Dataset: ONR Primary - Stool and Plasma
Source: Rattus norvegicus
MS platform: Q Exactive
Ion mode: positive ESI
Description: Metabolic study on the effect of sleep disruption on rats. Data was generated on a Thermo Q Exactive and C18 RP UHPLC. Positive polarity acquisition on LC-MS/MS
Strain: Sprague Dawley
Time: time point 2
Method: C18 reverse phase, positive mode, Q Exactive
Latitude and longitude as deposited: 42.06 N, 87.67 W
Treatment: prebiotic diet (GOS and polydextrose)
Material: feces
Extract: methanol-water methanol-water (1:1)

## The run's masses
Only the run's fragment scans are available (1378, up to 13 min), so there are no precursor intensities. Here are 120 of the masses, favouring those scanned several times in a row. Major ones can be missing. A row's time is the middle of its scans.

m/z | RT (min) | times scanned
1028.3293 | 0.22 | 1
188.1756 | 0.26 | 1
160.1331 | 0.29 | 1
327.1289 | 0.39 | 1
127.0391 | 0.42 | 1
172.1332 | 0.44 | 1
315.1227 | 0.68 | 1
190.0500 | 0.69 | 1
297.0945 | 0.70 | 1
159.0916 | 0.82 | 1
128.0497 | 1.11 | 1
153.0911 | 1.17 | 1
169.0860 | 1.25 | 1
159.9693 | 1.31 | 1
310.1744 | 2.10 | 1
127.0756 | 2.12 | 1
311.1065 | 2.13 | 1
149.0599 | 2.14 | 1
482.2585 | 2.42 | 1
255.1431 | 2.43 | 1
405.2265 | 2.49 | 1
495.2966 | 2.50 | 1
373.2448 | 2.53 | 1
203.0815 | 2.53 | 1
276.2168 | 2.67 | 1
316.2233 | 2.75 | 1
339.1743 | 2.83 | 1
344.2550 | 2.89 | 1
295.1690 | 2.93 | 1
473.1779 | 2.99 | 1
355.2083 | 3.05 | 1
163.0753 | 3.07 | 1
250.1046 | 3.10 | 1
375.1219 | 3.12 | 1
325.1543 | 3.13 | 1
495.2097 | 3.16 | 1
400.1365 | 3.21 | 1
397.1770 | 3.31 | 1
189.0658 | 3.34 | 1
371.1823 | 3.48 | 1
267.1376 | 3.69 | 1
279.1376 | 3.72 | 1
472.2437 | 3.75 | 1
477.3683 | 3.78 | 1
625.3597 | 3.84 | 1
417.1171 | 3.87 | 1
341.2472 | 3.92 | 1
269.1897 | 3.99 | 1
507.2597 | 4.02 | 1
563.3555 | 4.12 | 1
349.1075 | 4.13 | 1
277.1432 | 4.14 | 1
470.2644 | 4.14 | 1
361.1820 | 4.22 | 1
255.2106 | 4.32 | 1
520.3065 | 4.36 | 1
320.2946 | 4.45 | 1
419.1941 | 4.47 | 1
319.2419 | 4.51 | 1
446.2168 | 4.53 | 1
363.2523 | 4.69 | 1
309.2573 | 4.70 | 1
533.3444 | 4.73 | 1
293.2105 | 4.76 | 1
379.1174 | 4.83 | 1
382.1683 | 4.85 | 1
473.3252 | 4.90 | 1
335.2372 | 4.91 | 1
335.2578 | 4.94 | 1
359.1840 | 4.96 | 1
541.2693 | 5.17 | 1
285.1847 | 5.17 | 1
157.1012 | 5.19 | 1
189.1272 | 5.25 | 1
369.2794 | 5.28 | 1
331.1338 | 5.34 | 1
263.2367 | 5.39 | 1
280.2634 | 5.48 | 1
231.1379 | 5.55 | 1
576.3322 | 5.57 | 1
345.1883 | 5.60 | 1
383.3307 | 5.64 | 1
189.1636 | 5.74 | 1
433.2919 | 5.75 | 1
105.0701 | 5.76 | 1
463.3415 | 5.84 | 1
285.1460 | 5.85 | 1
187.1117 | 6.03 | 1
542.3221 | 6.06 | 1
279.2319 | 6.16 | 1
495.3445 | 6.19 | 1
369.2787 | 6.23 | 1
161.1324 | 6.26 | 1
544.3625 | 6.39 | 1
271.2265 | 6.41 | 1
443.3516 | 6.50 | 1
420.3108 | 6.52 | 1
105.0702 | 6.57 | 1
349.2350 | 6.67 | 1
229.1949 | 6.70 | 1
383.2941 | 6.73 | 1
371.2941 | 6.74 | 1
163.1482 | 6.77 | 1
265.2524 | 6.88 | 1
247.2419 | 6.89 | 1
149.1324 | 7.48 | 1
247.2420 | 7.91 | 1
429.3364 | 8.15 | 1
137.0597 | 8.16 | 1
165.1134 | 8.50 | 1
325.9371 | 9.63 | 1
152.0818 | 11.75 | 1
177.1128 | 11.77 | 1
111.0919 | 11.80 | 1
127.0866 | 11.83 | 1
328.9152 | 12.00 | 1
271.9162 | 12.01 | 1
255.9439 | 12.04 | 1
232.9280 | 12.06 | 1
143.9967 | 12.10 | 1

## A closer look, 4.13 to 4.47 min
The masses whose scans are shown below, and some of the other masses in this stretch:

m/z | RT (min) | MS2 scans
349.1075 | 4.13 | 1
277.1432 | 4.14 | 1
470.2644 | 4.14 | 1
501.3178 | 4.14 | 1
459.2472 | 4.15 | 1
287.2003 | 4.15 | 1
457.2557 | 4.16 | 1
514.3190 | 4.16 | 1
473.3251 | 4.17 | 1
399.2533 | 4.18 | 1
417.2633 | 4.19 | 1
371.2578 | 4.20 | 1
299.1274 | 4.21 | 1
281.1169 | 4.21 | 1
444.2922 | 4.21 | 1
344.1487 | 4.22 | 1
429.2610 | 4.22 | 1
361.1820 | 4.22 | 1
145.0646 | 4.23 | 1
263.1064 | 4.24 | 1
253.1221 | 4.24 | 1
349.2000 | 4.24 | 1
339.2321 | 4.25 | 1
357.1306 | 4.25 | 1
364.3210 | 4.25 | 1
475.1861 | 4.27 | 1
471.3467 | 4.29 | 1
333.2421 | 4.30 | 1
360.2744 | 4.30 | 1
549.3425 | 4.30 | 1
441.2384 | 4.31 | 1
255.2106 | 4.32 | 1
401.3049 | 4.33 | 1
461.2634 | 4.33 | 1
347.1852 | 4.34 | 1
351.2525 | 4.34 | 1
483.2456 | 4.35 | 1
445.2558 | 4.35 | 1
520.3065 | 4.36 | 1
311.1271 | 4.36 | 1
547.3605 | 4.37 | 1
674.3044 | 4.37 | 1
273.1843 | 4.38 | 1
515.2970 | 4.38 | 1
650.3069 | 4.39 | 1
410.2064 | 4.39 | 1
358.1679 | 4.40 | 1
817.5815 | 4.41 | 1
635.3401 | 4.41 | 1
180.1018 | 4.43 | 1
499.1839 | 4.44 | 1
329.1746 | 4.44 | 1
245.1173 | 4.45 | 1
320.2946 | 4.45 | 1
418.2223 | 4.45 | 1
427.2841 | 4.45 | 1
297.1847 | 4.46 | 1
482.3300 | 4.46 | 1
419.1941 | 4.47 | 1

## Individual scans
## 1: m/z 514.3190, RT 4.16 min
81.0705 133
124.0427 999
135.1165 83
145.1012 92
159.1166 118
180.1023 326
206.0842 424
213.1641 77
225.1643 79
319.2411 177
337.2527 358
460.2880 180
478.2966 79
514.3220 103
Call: Likely formula C27H47NO6S ([M+H]+, ion C27H48NO6S+). Confidence 0.93. Likely class: Steroids and steroid derivatives.
Possible structures for C27H47NO6S [M+H]+ (probability): CC(CCC(=O)NCCS(C)(=O)=O)C1CCC2C3C(O)CC4CC(O)CCC4(C)C3CC(O)C12C, p=16% | CC(CCC(=O)NCCS(C)(=O)=O)C1CCC2C3C(O)C(O)C4CC(O)CCC4(C)C3CCC12C (in silico), p=4% | something else, p=80%
Peaks: 81.0705 C6H9+ | 124.0427 C3H10NO2S+ | 135.1165 C10H15+ | 145.1012 C11H13+ | 159.1166 C12H15+ | 180.1023 C10H14NO2+ | 206.0842 C8H16NO3S+ | 213.1641 C16H21+ | 225.1643 C17H21+ | 337.2527 C24H33O+ | 460.2880 C27H42NO3S+ (loss of 3 H2O) | 514.3220 C27H48NO6S+ (precursor)

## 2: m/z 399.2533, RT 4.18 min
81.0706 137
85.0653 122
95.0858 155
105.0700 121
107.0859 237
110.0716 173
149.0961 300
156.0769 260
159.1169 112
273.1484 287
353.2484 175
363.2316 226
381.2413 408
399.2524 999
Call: Tentative composition C25H35O4+. Confidence 0.78.
Peaks: 81.0706 C6H9+ | 85.0653 C5H9O+ | 95.0858 C7H11+ | 105.0700 C8H9+ | 107.0859 C8H11+ | 149.0961 C10H13O+ | 159.1169 C12H15+ | 273.1484 C17H21O3+ | 353.2484 C24H33O2+ (loss of CH2O2) | 363.2316 C25H31O2+ (loss of 2 H2O) | 399.2524 C25H35O4+ (precursor)

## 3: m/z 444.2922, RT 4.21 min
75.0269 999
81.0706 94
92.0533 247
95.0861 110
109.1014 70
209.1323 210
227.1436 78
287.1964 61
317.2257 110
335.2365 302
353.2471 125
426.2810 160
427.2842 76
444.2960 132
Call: Small ions: 109.1014 C8H13+, 95.0861 C7H11+. Tentative formulas, best first: C27H42NO2S+, score 0.19. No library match.

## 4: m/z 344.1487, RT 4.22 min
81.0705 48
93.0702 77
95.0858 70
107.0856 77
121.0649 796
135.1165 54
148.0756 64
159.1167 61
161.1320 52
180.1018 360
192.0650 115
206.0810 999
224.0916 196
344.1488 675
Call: Likely formula C19H21NO5 ([M+H]+, ion C19H22NO5+). Confidence 0.78.
Possible structures for C19H21NO5 [M+H]+ (probability): CCc1cncc(C(=O)OC)c1CC(=O)OCCc1ccc(O)cc1, p=28% | something else, p=72%
Peaks: 81.0705 C6H9+ | 93.0702 C7H9+ | 95.0858 C7H11+ | 107.0856 C8H11+ | 121.0649 C8H9O+ | 135.1165 C10H15+ | 148.0756 C9H10NO+ | 159.1167 C12H15+ | 161.1320 C12H17+ | 180.1018 C10H14NO2+ | 192.0650 C10H10NO3+ | 206.0810 C11H12NO3+ | 224.0916 C11H14NO4+ | 344.1488 C19H22NO5+ (precursor)

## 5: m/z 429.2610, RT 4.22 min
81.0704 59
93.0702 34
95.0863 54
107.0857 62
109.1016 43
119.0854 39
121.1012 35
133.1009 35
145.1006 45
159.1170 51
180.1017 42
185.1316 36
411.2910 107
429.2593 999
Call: Likely formula C24H38O5 ([M+Na]+, ion C24H38NaO5+). Confidence 0.75.
Possible structures for C24H38O5 [M+Na]+ (probability): 3-Dehydrocholic acid, CC(CCC(=O)O)C1CCC2C3C(O)CC4CC(=O)CCC4(C)C3CC(O)C12C, p=15% | something else, p=85%
Peaks: 81.0704 C6H9+ | 93.0702 C7H9+ | 95.0863 C7H11+ | 107.0857 C8H11+ | 109.1016 C8H13+ | 119.0854 C9H11+ | 121.1012 C9H13+ | 133.1009 C10H13+ | 145.1006 C11H13+ | 159.1170 C12H15+ | 429.2593 C24H38NaO5+ (precursor)

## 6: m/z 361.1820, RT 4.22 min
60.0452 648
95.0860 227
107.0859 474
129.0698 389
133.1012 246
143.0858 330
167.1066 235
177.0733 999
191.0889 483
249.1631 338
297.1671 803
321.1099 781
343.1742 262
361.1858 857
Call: Neutral losses: CH2O2 + H2O to 297.1671. Small ions: 143.0858 C11H11+, 133.1012 C10H13+, 129.0698 C10H9+, 107.0859 C8H11+, 95.0860 C7H11+. No formula scored well. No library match.

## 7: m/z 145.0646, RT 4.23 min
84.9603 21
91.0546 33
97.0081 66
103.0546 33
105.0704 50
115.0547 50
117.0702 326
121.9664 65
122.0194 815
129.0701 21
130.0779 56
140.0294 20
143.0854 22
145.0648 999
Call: Ion formula C10H9O+; adduct and structure open.

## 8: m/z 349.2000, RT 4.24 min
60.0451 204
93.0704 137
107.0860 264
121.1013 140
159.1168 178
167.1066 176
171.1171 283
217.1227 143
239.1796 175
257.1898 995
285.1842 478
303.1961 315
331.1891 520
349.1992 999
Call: Neutral losses: H2O to 331.1891, CH2O2 to 303.1961, CH2O2 + H2O to 285.1842. Small ions: 171.1171 C13H15+, 159.1168 C12H15+, 121.1013 C9H13+, 107.0860 C8H11+, 93.0704 C7H9+. No formula scored well. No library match.

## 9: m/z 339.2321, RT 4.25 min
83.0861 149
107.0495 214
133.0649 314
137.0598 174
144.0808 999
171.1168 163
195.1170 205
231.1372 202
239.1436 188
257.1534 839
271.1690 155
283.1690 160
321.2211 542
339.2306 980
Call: Ion formula C23H31O2+; adduct and structure open. Another ion of the same compound would help confirm this. Confidence 0.94.
Peaks: 83.0861 C6H11+ | 107.0495 C7H7O+ | 133.0649 C9H9O+ | 137.0598 C8H9O2+ | 171.1168 C13H15+ | 195.1170 C15H15+ | 239.1436 C17H19O+ | 257.1534 C17H21O2+ (loss of C6H10) | 271.1690 C18H23O2+ (loss of C5H8) | 283.1690 C19H23O2+ (loss of C4H8) | 321.2211 C23H29O+ (loss of H2O) | 339.2306 C23H31O2+ (precursor)

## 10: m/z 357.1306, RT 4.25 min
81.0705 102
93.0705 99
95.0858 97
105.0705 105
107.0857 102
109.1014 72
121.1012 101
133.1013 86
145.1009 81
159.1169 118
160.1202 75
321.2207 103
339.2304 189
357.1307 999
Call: Ion formula C18H22NaO6+; adduct and structure open. Another ion of the same compound would help confirm this. Confidence 0.91.
Peaks: 81.0705 C6H9+ | 93.0705 C7H9+ | 95.0858 C7H11+ | 105.0705 C8H9+ | 107.0857 C8H11+ | 109.1014 C8H13+ | 121.1012 C9H13+ | 133.1013 C10H13+ | 145.1009 C11H13+ | 159.1169 C12H15+ | 357.1307 C18H22NaO6+ (precursor)

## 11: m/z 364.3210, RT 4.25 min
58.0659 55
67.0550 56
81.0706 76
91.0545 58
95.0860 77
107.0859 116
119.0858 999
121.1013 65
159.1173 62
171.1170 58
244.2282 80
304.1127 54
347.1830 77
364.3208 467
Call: Tentative formulas, best first: C23H42NO2+, score 0.66. If right, neutral C23H41NO2, [M+H]+. Assuming C23H42NO2+: fragments: 244.2282 C14H30NO2+, 171.1170 C13H15+, 159.1173 C12H15+, 121.1013 C9H13+, 119.0858 C9H11+, 107.0859 C8H11+, 95.0860 C7H11+, 91.0545 C7H7+, 81.0706 C6H9+, 67.0550 C5H7+, 58.0659 C3H8N+. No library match.

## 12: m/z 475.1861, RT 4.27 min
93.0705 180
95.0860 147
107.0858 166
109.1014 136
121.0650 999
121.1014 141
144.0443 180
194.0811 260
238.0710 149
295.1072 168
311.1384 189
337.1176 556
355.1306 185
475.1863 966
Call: Tentative composition C27H27N2O6+. Confidence 0.70.
Peaks: 93.0705 C7H9+ | 95.0860 C7H11+ | 107.0858 C8H11+ | 109.1014 C8H13+ | 121.0650 C8H9O+ | 121.1014 C9H13+ | 144.0443 C9H6NO+ | 194.0811 C10H12NO3+ | 238.0710 C11H12NO5+ | 295.1072 C17H15N2O3+ | 311.1384 C18H19N2O3+ | 337.1176 C19H17N2O4+ | 355.1306 C19H19N2O5+ | 475.1863 C27H27N2O6+ (precursor)

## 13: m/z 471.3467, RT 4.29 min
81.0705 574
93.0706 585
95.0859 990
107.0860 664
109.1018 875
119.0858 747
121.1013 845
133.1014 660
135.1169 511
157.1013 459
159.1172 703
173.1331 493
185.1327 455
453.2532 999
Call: Small ions: 173.1331 C13H17+, 159.1172 C12H15+, 157.1013 C12H13+, 135.1169 C10H15+, 133.1014 C10H13+, 121.1013 C9H13+, 119.0858 C9H11+, 109.1018 C8H13+, 107.0860 C8H11+, 95.0859 C7H11+, 93.0706 C7H9+, 81.0705 C6H9+. No formula scored well. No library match.

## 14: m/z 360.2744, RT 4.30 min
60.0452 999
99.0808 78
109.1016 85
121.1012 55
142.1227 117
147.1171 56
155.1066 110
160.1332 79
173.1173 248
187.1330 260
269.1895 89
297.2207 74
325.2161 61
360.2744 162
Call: Likely formula C19H37NO5 ([M+H]+, ion C19H38NO5+). Confidence 0.83.
Peaks: 60.0452 C2H6NO+ | 99.0808 C6H11O+ | 109.1016 C8H13+ | 121.1012 C9H13+ | 142.1227 C8H16NO+ | 147.1171 C11H15+ | 155.1066 C9H15O2+ | 160.1332 C8H18NO2+ | 173.1173 C9H17O3+ | 187.1330 C10H19O3+ | 360.2744 C19H38NO5+ (precursor)

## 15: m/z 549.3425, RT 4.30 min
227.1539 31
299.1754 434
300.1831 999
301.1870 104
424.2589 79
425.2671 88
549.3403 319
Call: Likely formula C32H44N4O4 ([M+H]+, ion C32H45N4O4+). This scan alone may not settle the call. Confidence 0.87.
Peaks: 299.1754 C18H23N2O2+ | 300.1831 C18H24N2O2+• | 424.2589 C25H34N3O3+ | 549.3403 C32H45N4O4+ (precursor)

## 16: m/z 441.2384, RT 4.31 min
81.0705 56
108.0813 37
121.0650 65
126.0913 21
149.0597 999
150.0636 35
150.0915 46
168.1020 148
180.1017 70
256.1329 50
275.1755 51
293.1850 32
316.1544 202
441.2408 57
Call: Likely formula C25H32N2O5 ([M+H]+, ion C25H33N2O5+). Confidence 0.75.
Peaks: 81.0705 C6H9+ | 121.0650 C8H9O+ | 149.0597 C9H9O2+ | 150.0915 C9H12NO+ | 168.1020 C9H14NO2+ | 180.1017 C10H14NO2+ | 256.1329 C16H18NO2+ | 275.1755 C16H23N2O2+ | 316.1544 C18H22NO4+ | 441.2408 C25H33N2O5+ (precursor)

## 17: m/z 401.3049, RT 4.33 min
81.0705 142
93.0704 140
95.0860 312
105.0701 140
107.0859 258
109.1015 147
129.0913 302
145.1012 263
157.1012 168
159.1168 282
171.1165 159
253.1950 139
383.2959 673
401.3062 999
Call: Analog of 9-acetyl-17-hydroxy-10,14-dimethyl-20-oxahexacyclo[11.9.0.0<2,10>.0<4,9>.0<14, 19>.0<19,21>]docosane (CC(=O)C12CCCCC1CC1C3CC4OC45CC(O)CCC5(C)C3CCC12C); mass difference +14.0157, +CH2. Likely C26H40O3, observed as [M+H]+. The link is tentative.
Peaks: 81.0705 C6H9+ | 93.0704 C7H9+ | 95.0860 C7H11+ | 105.0701 C8H9+ | 107.0859 C8H11+ | 109.1015 C8H13+ | 145.1012 C11H13+ | 157.1012 C12H13+ | 159.1168 C12H15+ | 171.1165 C13H15+ | 383.2959 C26H39O2+ (loss of H2O) | 401.3062 C26H41O3+ (precursor)

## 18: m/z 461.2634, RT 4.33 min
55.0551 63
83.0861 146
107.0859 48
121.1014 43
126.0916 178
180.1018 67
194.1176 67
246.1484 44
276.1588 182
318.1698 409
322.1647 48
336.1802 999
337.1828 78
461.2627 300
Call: Small ions: 126.0916 C7H12NO+, 83.0861 C6H11+. Tentative formulas, best first: C25H37N2O6+, score 0.12. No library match.

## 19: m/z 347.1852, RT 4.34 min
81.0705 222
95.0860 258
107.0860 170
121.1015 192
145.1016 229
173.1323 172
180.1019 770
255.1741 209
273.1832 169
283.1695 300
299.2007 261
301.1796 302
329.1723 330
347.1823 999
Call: Neutral losses: CH2O2 to 301.1796, CH2O2 + H2O to 283.1695. Small ions: 173.1323 C13H17+, 145.1016 C11H13+, 121.1015 C9H13+, 107.0860 C8H11+, 95.0860 C7H11+, 81.0705 C6H9+. No formula scored well. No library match.

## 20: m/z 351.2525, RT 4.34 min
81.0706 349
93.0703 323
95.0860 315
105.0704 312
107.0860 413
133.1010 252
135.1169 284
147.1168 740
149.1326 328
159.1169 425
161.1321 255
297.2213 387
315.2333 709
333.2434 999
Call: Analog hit: pregnenolone | CC(=O)C1CCC2C3CC=C4CC(O)CCC4(C)C3CCC12C | [M+H]+ | delta +34.0055 | +H2O2. Ion C21H35O4+, neutral C21H34O4. Probably two hydroxyls across a double bond; the site is not known. The scaffold is a hypothesis.
Peaks: 81.0706 C6H9+ | 93.0703 C7H9+ | 95.0860 C7H11+ | 105.0704 C8H9+ | 107.0860 C8H11+ | 133.1010 C10H13+ | 135.1169 C10H15+ | 147.1168 C11H15+ | 149.1326 C11H17+ | 159.1169 C12H15+ | 161.1321 C12H17+ | 315.2333 C21H31O2+ (loss of 2 H2O) | 333.2434 C21H33O3+ (loss of H2O)

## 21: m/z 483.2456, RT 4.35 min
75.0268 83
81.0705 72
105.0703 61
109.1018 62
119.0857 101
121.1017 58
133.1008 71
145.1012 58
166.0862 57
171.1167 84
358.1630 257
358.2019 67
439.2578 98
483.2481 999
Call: Neutral losses: CO2 to 439.2578. Small ions: 171.1167 C13H15+, 145.1012 C11H13+, 133.1008 C10H13+, 121.1017 C9H13+, 119.0857 C9H11+, 109.1018 C8H13+, 105.0703 C8H9+, 81.0705 C6H9+. No formula scored well. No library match.

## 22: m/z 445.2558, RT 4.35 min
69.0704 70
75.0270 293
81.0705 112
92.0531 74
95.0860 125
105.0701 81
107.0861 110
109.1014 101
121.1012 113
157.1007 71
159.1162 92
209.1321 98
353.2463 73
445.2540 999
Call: Tentative composition C24H38NaO6+. Confidence 0.78.
Peaks: 69.0704 C5H9+ | 81.0705 C6H9+ | 95.0860 C7H11+ | 105.0701 C8H9+ | 107.0861 C8H11+ | 109.1014 C8H13+ | 121.1012 C9H13+ | 157.1007 C12H13+ | 159.1162 C12H15+ | 209.1321 C16H17+ | 353.2463 C22H34NaO2+ (loss of C2H4O4) | 445.2540 C24H38NaO6+ (precursor)

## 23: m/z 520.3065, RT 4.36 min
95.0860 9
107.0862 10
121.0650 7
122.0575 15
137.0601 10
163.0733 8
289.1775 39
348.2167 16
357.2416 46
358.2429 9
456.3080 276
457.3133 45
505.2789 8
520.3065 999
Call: Tentative composition C27H47NNaO5S+. Confidence 0.69.
Possible structures for C27H47NO5S [M+Na]+ (probability): CC(CCC(=O)NCCS(C)=O)C1CCC2C3C(O)CC4CC(O)CCC4(C)C3CC(O)C12C, p=14% | something else, p=86%
Peaks: 122.0575 C5H9NNaO+ | 289.1775 C16H26NaO3+ | 348.2167 C20H30NO4+ | 357.2416 C21H34NaO3+ | 456.3080 C26H43NNaO4+ (loss of CH4OS) | 520.3065 C27H47NNaO5S+ (precursor)

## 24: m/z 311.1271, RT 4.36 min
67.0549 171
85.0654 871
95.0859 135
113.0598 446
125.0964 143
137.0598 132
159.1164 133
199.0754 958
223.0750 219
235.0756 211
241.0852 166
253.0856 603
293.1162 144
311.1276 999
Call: Tentative composition C19H19O4+. Confidence 0.62.
Peaks: 67.0549 C5H7+ | 85.0654 C5H9O+ | 95.0859 C7H11+ | 113.0598 C6H9O2+ | 125.0964 C8H13O+ | 137.0598 C8H9O2+ | 159.1164 C12H15+ | 199.0754 C13H11O2+ | 223.0750 C15H11O2+ (loss of C4H8O2) | 235.0756 C16H11O2+ (loss of C3H8O2) | 253.0856 C16H13O3+ (loss of C3H6O) | 311.1276 C19H19O4+ (precursor)

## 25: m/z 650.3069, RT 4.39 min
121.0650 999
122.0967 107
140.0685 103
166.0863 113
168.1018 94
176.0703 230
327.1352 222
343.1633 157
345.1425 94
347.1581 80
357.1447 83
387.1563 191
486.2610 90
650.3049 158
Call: Small ions: 122.0967 C8H12N+, 121.0650 C8H9O+. Tentative formulas, best first: C31H50NNaO10P+, score 0.46; C35H44N3O9+, score 0.11. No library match.

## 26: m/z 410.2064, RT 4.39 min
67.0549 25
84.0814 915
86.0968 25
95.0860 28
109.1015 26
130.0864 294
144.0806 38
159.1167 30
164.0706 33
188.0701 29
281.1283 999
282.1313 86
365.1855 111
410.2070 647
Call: Neutral losses: CH3NO to 365.1855. Small ions: 130.0864 C6H12NO2+, 84.0814 C5H10N+. Possible markers: 84.0814 (lysine or pipecolate immonium). No formula scored well. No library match.

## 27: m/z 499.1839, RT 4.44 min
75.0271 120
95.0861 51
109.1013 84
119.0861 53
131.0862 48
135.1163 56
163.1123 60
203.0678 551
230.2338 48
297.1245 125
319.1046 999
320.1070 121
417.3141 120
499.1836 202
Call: Small ions: 163.1123 C11H15O+, 119.0861 C9H11+, 109.1013 C8H13+, 95.0861 C7H11+. No formula scored well. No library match.

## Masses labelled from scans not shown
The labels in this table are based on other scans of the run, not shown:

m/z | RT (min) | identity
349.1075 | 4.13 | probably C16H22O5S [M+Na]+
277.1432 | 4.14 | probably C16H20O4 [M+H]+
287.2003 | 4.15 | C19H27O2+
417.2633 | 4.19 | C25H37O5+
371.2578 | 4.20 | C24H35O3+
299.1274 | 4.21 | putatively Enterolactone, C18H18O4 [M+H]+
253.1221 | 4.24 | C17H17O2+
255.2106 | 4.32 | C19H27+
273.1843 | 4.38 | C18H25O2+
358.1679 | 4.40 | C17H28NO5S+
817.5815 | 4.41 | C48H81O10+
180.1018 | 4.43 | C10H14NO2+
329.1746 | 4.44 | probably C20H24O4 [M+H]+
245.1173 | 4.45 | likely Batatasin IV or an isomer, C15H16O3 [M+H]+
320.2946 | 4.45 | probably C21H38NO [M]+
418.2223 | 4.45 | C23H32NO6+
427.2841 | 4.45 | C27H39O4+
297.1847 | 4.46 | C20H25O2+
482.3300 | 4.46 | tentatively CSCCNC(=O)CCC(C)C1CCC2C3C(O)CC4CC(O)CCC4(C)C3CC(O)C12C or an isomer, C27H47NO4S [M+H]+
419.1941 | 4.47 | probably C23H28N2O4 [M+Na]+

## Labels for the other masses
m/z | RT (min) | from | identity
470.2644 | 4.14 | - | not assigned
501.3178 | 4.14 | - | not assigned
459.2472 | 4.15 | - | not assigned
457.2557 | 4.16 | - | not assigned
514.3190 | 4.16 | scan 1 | probably C27H47NO6S [M+H]+
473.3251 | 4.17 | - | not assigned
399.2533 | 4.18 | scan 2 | tentatively C25H35O4+
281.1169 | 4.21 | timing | probably [M+H-H2O]+ of the molecule that gives 299.1274 (putatively Enterolactone)
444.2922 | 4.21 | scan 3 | not assigned
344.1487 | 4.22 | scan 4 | probably C19H21NO5 [M+H]+
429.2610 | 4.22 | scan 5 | probably C24H38O5 [M+Na]+
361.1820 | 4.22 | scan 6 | not assigned
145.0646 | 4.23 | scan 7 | probably C10H9O+
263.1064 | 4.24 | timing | probably [M+H-2H2O]+ of the molecule that gives 299.1274 (putatively Enterolactone)
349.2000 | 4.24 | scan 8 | not assigned
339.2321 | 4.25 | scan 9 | probably C23H31O2+
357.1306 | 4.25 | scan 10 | probably C18H22NaO6+
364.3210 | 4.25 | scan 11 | not assigned
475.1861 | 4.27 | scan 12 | tentatively C27H27N2O6+
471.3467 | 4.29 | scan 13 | not assigned
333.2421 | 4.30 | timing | probably [M+H-H2O]+ of the molecule that gives 351.2525 (C21H34O4)
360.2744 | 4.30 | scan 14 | probably C19H37NO5 [M+H]+
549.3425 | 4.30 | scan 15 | probably C32H44N4O4 [M+H]+
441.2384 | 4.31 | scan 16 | probably C25H32N2O5 [M+H]+
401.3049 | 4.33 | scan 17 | probably C26H40O3 [M+H]+
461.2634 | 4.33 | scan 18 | not assigned
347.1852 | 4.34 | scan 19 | not assigned
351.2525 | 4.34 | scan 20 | probably C21H34O4 [M+H]+
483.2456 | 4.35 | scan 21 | not assigned
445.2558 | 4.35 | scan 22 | tentatively C24H38NaO6+
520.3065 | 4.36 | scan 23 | tentatively C27H47NNaO5S+
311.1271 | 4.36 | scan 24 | tentatively C19H19O4+
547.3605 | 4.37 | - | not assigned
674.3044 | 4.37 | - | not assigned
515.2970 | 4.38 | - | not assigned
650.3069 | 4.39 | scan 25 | not assigned
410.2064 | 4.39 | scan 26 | not assigned
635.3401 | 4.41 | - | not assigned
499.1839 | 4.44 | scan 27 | not assigned

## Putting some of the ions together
- At 4.21 min, 3 masses probably come from one molecule, putatively Enterolactone (C18H18O4): 299.1274 [M+H]+, 281.1169 [M+H-H2O]+ and 263.1064 [M+H-2H2O]+.
- At 4.34 min, 2 masses probably come from one molecule, C21H34O4: 351.2525 [M+H]+ and 333.2421 [M+H-H2O]+.